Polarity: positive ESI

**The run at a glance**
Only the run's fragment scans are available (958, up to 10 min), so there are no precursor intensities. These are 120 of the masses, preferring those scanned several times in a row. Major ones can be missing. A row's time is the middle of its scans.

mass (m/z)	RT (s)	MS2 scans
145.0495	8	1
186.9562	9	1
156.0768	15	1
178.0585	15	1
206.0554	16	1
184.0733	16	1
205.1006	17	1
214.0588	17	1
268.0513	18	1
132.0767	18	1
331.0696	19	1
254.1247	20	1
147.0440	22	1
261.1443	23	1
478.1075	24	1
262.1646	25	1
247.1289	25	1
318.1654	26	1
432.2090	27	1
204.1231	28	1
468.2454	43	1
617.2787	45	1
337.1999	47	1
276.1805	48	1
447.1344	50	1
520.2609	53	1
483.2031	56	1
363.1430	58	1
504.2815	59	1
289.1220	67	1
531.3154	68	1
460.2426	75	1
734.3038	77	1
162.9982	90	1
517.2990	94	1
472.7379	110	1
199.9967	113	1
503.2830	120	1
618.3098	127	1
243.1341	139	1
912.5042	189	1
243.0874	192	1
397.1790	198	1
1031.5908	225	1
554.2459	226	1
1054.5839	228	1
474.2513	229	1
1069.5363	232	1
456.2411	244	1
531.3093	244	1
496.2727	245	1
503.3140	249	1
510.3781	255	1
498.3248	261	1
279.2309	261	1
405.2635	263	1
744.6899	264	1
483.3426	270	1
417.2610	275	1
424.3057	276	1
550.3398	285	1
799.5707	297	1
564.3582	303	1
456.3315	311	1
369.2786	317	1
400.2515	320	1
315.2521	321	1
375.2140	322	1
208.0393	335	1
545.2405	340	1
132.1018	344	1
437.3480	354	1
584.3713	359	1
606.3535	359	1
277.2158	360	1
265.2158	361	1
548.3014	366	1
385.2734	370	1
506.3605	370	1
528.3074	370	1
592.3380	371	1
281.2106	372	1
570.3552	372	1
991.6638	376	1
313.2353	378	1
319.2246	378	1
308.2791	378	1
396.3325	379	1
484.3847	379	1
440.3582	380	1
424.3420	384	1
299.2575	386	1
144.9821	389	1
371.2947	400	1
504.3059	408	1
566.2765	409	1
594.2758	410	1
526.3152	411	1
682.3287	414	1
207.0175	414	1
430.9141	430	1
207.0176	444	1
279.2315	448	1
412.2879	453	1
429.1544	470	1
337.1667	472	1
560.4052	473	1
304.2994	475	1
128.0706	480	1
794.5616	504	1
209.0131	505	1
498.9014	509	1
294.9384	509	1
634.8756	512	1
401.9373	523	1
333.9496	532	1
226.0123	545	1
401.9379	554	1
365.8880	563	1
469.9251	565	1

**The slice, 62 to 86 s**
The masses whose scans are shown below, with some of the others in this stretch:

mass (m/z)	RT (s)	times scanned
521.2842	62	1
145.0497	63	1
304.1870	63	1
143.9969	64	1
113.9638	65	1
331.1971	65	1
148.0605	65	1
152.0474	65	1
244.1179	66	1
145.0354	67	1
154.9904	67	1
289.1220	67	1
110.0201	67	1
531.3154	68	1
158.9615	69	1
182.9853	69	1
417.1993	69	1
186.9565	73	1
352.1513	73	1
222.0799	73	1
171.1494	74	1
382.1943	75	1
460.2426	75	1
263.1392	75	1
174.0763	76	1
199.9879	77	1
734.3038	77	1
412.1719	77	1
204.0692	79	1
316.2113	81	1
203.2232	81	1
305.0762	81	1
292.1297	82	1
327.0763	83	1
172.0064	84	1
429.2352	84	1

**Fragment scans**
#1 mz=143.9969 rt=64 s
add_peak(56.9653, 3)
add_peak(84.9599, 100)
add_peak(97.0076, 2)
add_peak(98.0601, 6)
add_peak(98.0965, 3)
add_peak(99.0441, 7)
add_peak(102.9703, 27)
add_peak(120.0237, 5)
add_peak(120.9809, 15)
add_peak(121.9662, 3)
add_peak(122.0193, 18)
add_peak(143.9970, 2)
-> Reads as inorganic or metal-containing ion.

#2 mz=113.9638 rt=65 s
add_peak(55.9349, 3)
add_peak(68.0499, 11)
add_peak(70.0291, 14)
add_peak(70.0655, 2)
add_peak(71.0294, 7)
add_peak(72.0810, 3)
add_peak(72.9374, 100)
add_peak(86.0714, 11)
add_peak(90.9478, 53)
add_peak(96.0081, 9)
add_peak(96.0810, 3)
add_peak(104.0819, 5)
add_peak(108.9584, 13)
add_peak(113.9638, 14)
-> Reads as iron adduct ion (FeC2H4NO+).

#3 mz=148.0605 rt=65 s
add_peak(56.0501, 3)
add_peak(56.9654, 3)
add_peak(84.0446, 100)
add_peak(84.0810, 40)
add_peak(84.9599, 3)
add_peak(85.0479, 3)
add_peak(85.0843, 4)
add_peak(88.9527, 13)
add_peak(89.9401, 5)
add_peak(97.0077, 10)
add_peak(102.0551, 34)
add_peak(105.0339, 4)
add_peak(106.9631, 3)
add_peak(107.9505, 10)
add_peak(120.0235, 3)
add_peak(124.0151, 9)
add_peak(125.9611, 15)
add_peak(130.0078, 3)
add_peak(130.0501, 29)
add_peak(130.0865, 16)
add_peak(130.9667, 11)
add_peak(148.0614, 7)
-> Tentatively glutamic acid, NC(CCC(=O)O)C(=O)O (C5H9NO4, [M+H]+). Class: Carboxylic acids and derivatives.
Possible structures for C5H9NO4 [M+H]+ (probability):
  glutamic acid, NC(CCC(=O)O)C(=O)O 0.60
  something else 0.40
Fragment ions:
  84.0446 C4H6NO+ loss of CH2O2 + H2O
  102.0551 C4H8NO2+ loss of CH2O2
  130.0501 C5H8NO3+ loss of H2O
  148.0614 C5H10NO4+ precursor

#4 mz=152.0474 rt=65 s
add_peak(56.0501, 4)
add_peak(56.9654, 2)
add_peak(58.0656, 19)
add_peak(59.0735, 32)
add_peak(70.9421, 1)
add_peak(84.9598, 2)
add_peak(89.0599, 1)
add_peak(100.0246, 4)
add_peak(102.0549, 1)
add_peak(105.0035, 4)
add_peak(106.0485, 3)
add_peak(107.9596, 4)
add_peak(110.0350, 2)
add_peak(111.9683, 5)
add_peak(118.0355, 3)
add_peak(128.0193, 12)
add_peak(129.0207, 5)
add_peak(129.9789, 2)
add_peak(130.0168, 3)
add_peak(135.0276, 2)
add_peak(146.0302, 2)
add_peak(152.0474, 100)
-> Best ion formula, uncertain: C6H11KNO+. This ion alone may not settle the call.
Fragment ions:
  56.0501 C3H6N+ loss of C3H5KO
  58.0656 C3H8N+ loss of C3H3KO
  152.0474 C6H11KNO+ precursor

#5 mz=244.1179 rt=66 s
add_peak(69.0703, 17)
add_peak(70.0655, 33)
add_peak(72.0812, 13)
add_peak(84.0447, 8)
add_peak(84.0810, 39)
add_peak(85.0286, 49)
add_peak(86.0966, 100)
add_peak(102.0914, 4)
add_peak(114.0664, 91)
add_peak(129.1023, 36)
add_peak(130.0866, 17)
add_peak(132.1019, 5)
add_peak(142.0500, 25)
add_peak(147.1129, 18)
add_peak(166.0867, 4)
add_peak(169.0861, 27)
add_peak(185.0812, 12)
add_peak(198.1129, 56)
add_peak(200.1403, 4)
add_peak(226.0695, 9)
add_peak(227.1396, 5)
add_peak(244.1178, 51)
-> Likely formula C11H17NO5 ([M+H]+, ion C11H18NO5+). Class: Carboxylic acids and derivatives.
Fragment ions:
  69.0703 C5H9+
  70.0655 C4H8N+
  72.0812 C4H10N+
  84.0447 C4H6NO+
  84.0810 C5H10N+
  85.0286 C4H5O2+
  86.0966 C5H12N+
  130.0866 C6H12NO2+
  132.1019 C6H14NO2+
  142.0500 C6H8NO3+
  169.0861 C9H13O3+ loss of C2H5NO2
  185.0812 C9H13O4+ loss of C2H5NO
  198.1129 C10H16NO3+ loss of CH2O2
  244.1178 C11H18NO5+ precursor

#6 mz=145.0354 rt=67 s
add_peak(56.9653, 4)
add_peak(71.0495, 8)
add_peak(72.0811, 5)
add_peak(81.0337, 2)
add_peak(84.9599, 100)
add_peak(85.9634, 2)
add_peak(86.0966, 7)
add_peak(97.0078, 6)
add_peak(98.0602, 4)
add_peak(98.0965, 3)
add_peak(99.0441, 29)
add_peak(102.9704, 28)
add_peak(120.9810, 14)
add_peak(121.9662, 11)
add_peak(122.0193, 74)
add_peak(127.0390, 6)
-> Small ions: 99.0441 C5H7O2+, 71.0495 C4H7O+.

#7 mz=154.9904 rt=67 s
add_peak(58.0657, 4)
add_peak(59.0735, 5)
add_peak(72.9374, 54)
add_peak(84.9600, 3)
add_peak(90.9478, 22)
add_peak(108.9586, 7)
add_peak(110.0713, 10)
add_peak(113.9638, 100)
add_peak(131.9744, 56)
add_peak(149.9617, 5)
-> Reads as inorganic or metal-containing ion.

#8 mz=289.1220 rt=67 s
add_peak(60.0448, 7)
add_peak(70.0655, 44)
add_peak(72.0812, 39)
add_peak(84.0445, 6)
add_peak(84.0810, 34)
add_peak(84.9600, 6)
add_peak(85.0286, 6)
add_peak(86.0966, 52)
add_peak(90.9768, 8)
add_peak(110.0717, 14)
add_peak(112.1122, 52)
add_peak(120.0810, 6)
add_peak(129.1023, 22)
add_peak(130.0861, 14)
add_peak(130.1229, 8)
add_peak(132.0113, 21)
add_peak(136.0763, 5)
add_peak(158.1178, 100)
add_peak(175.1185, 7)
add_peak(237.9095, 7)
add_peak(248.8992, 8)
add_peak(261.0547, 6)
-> Small ions: 158.1178 C8H16NO2+, 136.0763 C8H10NO+, 130.1229 C7H16NO+, 129.1023 C6H13N2O+, 120.0810 C8H10N+, 112.1122 C7H14N+, 86.0966 C5H12N+, 85.0286 C4H5O2+, 84.0810 C5H10N+, 84.0445 C4H6NO+, 72.0812 C4H10N+, 70.0655 C4H8N+, 60.0448 C2H6NO+. Commonly read as 86.0966 (leucine or isoleucine immonium), 84.0810 (lysine or pipecolate immonium), 70.0655 (proline immonium), though other structures fit. Tentative formulas, best first: C12H21N2O4S+ 0.13.

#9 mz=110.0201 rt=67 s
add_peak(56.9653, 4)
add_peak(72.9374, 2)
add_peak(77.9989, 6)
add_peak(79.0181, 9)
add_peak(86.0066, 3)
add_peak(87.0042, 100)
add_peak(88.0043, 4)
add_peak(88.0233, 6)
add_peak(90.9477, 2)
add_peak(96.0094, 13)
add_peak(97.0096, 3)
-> Reads as inorganic or metal-containing ion. This scan alone may not settle the call.

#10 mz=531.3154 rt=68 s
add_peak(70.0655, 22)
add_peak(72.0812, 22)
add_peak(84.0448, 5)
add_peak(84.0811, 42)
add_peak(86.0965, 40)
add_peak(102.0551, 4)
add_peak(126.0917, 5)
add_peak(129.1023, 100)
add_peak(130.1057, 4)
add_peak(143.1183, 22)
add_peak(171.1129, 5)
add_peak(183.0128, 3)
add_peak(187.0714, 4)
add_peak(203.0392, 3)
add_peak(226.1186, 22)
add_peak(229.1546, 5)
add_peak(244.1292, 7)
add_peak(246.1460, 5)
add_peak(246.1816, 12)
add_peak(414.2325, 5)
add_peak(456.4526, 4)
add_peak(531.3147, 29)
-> Likely formula C23H42N6O8 ([M+H]+, ion C23H43N6O8+). Class: Carboxylic acids and derivatives.
Possible structures for C23H42N6O8 [M+H]+ (probability):
  CC(C)CC(NC(=O)CN)C(=O)NC(CC(=O)O)C(=O)NC(CCCCN)C(=O)NC(C(=O)O)C(C)C (in silico) 0.15
  something else 0.85
Fragment ions:
  70.0655 C4H8N+
  72.0812 C4H10N+
  84.0448 C4H6NO+
  84.0811 C5H10N+
  86.0965 C5H12N+
  126.0917 C7H12NO+
  129.1023 C6H13N2O+
  143.1183 C7H15N2O+
  171.1129 C8H15N2O2+
  226.1186 C10H16N3O3+
  229.1546 C11H21N2O3+
  244.1292 C10H18N3O4+
  246.1460 C10H20N3O4+
  246.1816 C11H24N3O3+
  531.3147 C23H43N6O8+ precursor

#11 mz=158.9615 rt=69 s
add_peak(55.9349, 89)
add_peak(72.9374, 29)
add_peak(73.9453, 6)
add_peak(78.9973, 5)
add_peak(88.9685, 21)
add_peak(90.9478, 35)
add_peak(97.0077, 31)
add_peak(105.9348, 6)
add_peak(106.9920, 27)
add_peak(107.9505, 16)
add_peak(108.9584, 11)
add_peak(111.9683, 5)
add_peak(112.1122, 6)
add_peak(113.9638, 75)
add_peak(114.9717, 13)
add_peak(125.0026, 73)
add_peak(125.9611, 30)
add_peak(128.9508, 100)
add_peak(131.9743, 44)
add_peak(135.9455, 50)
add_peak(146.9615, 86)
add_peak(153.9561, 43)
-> Reads as salt cluster ion.

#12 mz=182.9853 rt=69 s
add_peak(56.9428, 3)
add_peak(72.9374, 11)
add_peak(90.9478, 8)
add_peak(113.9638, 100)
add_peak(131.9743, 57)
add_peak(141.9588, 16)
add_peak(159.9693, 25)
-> Reads as inorganic or metal-containing ion.

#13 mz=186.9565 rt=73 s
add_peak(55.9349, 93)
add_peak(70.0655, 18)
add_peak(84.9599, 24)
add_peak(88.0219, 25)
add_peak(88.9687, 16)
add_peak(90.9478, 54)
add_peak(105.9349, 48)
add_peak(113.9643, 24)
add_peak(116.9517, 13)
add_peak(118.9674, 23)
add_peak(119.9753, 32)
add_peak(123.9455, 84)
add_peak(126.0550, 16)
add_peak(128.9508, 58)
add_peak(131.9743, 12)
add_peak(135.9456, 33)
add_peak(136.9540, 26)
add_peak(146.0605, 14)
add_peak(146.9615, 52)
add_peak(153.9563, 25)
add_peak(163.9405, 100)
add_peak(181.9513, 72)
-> Reads as inorganic or metal-containing ion.

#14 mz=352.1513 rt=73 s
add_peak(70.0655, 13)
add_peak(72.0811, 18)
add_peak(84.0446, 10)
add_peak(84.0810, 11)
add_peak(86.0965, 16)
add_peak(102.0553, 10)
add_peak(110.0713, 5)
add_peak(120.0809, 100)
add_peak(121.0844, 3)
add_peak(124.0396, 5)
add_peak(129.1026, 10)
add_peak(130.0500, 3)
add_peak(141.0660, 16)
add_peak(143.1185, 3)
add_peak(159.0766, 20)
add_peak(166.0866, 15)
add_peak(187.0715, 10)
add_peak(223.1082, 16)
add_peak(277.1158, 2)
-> Tentatively Ala-Asp-Phe, CC(N)C(=O)NC(CC(=O)O)C(=O)NC(Cc1ccccc1)C(=O)O or a related isomer (C16H21N3O6, [M+H]+).
Fragment ions:
  70.0655 C4H8N+
  72.0811 C4H10N+
  84.0446 C4H6NO+
  84.0810 C5H10N+
  86.0965 C5H12N+
  102.0553 C4H8NO2+
  110.0713 C5H8N3+
  120.0809 C8H10N+
  124.0396 C6H6NO2+
  129.1026 C6H13N2O+
  141.0660 C6H9N2O2+
  159.0766 C6H11N2O3+
  166.0866 C9H12NO2+
  187.0715 C7H11N2O4+
  223.1082 C11H15N2O3+

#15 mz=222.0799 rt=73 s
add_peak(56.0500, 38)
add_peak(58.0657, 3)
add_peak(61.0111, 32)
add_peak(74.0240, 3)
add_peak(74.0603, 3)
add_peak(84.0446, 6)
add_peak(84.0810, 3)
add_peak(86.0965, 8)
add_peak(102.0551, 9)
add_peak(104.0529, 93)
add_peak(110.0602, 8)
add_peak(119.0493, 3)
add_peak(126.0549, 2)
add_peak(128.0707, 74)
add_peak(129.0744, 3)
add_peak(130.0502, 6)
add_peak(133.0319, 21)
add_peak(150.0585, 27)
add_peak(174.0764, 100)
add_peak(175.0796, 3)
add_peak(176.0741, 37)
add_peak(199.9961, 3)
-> Likely N-lactoyl-Methionine, CSCCC(NC(=O)C(C)O)C(=O)O (C8H15NO4S, [M+H]+). Class: Carboxylic acids and derivatives.
Possible structures for C8H15NO4S [M+H]+ (probability):
  N-lactoyl-Methionine, CSCCC(NC(=O)C(C)O)C(=O)O 0.76
  something else 0.24
Fragment ions:
  56.0500 C3H6N+
  61.0111 C2H5S+
  84.0446 C4H6NO+
  86.0965 C5H12N+
  102.0551 C4H8NO2+
  104.0529 C4H10NS+
  110.0602 C6H8NO+
  128.0707 C6H10NO2+ loss of C2H6O2S
  130.0502 C5H8NO3+ loss of C3H8OS
  133.0319 C5H9O2S+ loss of C3H7NO2
  150.0585 C5H12NO2S+ loss of C3H4O2
  174.0764 C7H12NO4+ loss of CH4S
  176.0741 C7H14NO2S+ loss of CH2O2

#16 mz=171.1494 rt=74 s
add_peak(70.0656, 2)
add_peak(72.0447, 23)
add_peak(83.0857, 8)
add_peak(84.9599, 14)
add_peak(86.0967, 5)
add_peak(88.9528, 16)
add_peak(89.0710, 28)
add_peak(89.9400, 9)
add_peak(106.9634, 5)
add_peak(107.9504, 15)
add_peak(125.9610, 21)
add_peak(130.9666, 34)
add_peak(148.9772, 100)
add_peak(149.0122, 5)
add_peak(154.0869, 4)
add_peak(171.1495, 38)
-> Best ion formula, uncertain: C9H19N2O+. Much of the strong signal is not assigned to this ion.

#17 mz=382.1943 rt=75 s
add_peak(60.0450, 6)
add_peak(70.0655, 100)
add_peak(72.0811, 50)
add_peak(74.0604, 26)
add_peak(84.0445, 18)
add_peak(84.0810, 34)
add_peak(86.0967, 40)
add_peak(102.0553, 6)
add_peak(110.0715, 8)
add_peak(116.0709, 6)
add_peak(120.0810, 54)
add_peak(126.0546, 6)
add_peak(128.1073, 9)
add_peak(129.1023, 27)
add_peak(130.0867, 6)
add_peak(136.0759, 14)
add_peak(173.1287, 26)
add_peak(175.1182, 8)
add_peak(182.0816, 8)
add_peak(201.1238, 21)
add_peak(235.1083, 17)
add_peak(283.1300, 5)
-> Best ion formula, uncertain: C16H29N3NaO6+. This ion alone may not settle the call.
Fragment ions:
  60.0450 C2H6NO+
  70.0655 C4H8N+
  72.0811 C4H10N+
  74.0604 C3H8NO+
  84.0445 C4H6NO+
  84.0810 C5H10N+
  86.0967 C5H12N+
  102.0553 C4H8NO2+
  110.0715 C5H8N3+
  116.0709 C5H10NO2+
  120.0810 C8H10N+
  126.0546 C6H8NO2+
  128.1073 C7H14NO+
  129.1023 C6H13N2O+
  130.0867 C6H12NO2+
  136.0759 C8H10NO+
  173.1287 C8H17N2O2+
  182.0816 C9H12NO3+
  201.1238 C9H17N2O3+
  283.1300 C13H19N2O5+

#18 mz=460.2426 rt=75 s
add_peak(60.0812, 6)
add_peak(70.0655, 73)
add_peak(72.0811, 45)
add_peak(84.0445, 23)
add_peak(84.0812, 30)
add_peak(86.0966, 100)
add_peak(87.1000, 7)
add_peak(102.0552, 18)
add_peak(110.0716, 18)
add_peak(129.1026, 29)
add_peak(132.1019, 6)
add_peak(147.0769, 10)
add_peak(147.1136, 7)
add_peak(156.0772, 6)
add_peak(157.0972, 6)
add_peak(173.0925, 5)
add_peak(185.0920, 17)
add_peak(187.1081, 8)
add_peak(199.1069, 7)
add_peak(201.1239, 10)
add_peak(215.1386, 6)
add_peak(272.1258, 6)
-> Likely formula C19H33N5O8 ([M+H]+, ion C19H34N5O8+).
Fragment ions:
  60.0812 C3H10N+
  70.0655 C4H8N+
  72.0811 C4H10N+
  84.0445 C4H6NO+
  84.0812 C5H10N+
  86.0966 C5H12N+
  102.0552 C4H8NO2+
  110.0716 C5H8N3+
  129.1026 C6H13N2O+
  132.1019 C6H14NO2+
  147.0769 C5H11N2O3+
  147.1136 C6H15N2O2+
  156.0772 C6H10N3O2+
  157.0972 C7H13N2O2+
  173.0925 C7H13N2O3+
  185.0920 C8H13N2O3+
  187.1081 C8H15N2O3+
  201.1239 C9H17N2O3+
  215.1386 C10H19N2O3+

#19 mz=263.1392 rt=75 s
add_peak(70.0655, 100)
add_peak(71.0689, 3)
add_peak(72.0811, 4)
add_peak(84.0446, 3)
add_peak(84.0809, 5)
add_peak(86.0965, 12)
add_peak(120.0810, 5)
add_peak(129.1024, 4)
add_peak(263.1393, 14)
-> [M+H]+ of C14H18N2O3; probably Prolylyphenylalanine, O=C(O)C(Cc1ccccc1)NC(=O)C1CCCN1 or a near isomer.
Fragment ions:
  70.0655 C4H8N+
  84.0809 C5H10N+
  86.0965 C5H12N+
  120.0810 C8H10N+
  129.1024 C6H13N2O+
  263.1393 C14H19N2O3+ precursor

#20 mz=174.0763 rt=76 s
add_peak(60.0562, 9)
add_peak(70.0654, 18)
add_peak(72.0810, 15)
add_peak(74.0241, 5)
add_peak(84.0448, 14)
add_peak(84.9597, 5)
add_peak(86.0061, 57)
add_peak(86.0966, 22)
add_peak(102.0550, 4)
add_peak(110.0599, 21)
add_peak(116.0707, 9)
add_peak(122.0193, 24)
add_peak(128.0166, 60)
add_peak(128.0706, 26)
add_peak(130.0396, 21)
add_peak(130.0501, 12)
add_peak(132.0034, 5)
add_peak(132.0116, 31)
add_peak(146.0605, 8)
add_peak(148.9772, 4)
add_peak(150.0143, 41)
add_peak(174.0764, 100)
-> Ion formula C7H12NO4+; adduct and structure open. Possibly formed in the source.

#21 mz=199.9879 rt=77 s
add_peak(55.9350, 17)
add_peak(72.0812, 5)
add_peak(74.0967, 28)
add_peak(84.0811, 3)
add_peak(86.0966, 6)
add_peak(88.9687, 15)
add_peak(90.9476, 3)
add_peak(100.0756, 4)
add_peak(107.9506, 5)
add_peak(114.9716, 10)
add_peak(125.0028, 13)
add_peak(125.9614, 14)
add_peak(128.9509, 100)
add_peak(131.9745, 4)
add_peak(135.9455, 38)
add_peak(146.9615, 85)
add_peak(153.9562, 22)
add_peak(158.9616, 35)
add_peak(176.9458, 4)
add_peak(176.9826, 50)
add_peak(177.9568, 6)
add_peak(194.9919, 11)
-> Reads as inorganic or metal-containing ion.

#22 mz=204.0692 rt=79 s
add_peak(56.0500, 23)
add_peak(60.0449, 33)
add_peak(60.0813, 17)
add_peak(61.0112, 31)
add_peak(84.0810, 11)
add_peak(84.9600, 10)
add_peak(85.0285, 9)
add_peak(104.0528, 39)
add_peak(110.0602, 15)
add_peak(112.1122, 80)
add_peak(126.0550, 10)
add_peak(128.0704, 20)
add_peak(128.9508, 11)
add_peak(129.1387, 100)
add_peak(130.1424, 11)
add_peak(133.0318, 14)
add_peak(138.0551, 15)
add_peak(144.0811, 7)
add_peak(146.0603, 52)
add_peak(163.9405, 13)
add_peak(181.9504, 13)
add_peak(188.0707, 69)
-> Ion formula C8H14NO3S+; adduct and structure open. This ion alone may not settle the call.
Fragment ions:
  56.0500 C3H6N+
  60.0449 C2H6NO+
  60.0813 C3H10N+
  61.0112 C2H5S+
  84.0810 C5H10N+
  85.0285 C4H5O2+
  104.0528 C4H10NS+
  110.0602 C6H8NO+ loss of C2H6O2S
  112.1122 C7H14N+ loss of CO3S
  126.0550 C6H8NO2+ loss of C2H6OS
  128.0704 C6H10NO2+ loss of C2H4OS
  133.0318 C5H9O2S+ loss of C3H5NO
  138.0551 C7H8NO2+

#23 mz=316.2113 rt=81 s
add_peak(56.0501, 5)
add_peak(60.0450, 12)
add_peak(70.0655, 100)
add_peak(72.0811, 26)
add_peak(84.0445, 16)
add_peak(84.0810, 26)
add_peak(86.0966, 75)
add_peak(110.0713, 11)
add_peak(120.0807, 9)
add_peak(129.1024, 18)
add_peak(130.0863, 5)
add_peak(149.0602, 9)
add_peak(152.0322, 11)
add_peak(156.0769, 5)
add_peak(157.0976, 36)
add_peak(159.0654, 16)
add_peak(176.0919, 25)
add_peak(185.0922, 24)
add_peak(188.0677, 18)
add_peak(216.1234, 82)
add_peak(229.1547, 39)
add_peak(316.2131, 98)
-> Likely formula C16H29NO5 ([M+H]+, ion C16H30NO5+).
Possible structures for C16H29NO5 [M+H]+ (probability):
  COC(=O)CCC(=O)OCCN1C(C)(C)CC(O)CC1(C)C 0.38
  C=C(CC(=O)OC)OOCCN1C(C)(C)CC(O)CC1(C)C 0.13
  CC1(C)CC(O)CC(C)(C)N1CCOC(=O)CCCC(=O)O (in silico) 0.04
  something else 0.45
Fragment ions:
  56.0501 C3H6N+
  60.0450 C2H6NO+
  70.0655 C4H8N+
  72.0811 C4H10N+
  84.0445 C4H6NO+
  84.0810 C5H10N+
  86.0966 C5H12N+
  120.0807 C8H10N+
  130.0863 C6H12NO2+
  149.0602 C9H9O2+
  159.0654 C7H11O4+
  176.0919 C7H14NO4+
  216.1234 C10H18NO4+
  316.2131 C16H30NO5+ precursor

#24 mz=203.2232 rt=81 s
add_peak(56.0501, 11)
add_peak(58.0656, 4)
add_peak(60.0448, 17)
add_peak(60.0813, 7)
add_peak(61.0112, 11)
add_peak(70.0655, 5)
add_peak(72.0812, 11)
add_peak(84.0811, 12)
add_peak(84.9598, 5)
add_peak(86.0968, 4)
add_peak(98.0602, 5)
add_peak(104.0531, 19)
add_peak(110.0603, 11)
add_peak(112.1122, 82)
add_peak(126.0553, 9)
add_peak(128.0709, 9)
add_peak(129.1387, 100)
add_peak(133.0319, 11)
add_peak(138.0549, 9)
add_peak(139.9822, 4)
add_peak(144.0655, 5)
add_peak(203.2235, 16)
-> Tentatively Spermine, NCCCNCCCCNCCCN (C10H26N4, [M+H]+).

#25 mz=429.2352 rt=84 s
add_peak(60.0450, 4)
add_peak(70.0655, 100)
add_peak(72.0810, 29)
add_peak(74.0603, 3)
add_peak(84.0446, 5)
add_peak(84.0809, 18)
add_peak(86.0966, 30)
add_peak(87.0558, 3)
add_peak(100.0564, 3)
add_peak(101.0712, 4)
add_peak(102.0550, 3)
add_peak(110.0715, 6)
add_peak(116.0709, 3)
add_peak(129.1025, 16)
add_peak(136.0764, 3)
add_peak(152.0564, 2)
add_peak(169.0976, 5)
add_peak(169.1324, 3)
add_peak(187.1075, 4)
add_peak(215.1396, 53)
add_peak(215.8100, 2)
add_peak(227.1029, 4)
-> Likely formula C19H32N4O7 ([M+H]+, ion C19H33N4O7+).
Fragment ions:
  70.0655 C4H8N+
  72.0810 C4H10N+
  84.0446 C4H6NO+
  84.0809 C5H10N+
  86.0966 C5H12N+
  110.0715 C5H8N3+
  129.1025 C6H13N2O+
  169.0976 C8H13N2O2+
  187.1075 C8H15N2O3+
  215.1396 C10H19N2O3+
  227.1029 C10H15N2O4+

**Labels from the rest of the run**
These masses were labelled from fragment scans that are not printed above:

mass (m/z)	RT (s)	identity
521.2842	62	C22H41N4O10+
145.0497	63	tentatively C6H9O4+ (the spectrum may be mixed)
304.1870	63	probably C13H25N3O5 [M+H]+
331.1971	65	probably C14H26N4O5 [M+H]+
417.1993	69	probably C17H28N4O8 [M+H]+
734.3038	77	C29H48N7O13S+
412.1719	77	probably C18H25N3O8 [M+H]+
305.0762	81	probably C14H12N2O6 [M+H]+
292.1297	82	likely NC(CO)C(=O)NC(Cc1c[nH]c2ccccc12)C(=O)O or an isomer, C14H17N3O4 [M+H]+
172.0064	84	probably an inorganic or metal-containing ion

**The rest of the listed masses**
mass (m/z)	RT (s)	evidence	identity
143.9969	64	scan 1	probably an inorganic or metal-containing ion
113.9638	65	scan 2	probably an iron adduct ion
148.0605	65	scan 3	tentatively glutamic acid, C5H9NO4 [M+H]+
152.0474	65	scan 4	tentatively C6H11KNO+
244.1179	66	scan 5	probably C11H17NO5 [M+H]+
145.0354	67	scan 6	no label
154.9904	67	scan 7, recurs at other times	probably an inorganic or metal-containing ion (perhaps background, or a peak's tail)
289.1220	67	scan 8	no label
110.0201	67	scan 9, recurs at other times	probably an inorganic or metal-containing ion (perhaps background, or a peak's tail)
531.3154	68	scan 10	probably C23H42N6O8 [M+H]+
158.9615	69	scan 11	probably a salt cluster ion
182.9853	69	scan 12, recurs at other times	probably an inorganic or metal-containing ion (perhaps background, or a peak's tail)
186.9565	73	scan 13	probably an inorganic or metal-containing ion
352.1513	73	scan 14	tentatively Ala-Asp-Phe or an isomer, C16H21N3O6 [M+H]+
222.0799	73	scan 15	likely N-lactoyl-Methionine, C8H15NO4S [M+H]+
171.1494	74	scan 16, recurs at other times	tentatively C9H19N2O+ (the spectrum may be mixed) (perhaps background, or a peak's tail)
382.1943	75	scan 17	tentatively C16H29N3NaO6+
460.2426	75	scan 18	probably C19H33N5O8 [M+H]+
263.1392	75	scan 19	likely Prolylyphenylalanine or an isomer, C14H18N2O3 [M+H]+
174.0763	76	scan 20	probably C7H12NO4+
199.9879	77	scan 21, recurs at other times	probably an inorganic or metal-containing ion (perhaps background, or a peak's tail)
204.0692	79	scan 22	probably C8H14NO3S+
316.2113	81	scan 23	probably C16H29NO5 [M+H]+
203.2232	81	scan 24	tentatively Spermine, C10H26N4 [M+H]+
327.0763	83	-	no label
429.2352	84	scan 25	probably C19H32N4O7 [M+H]+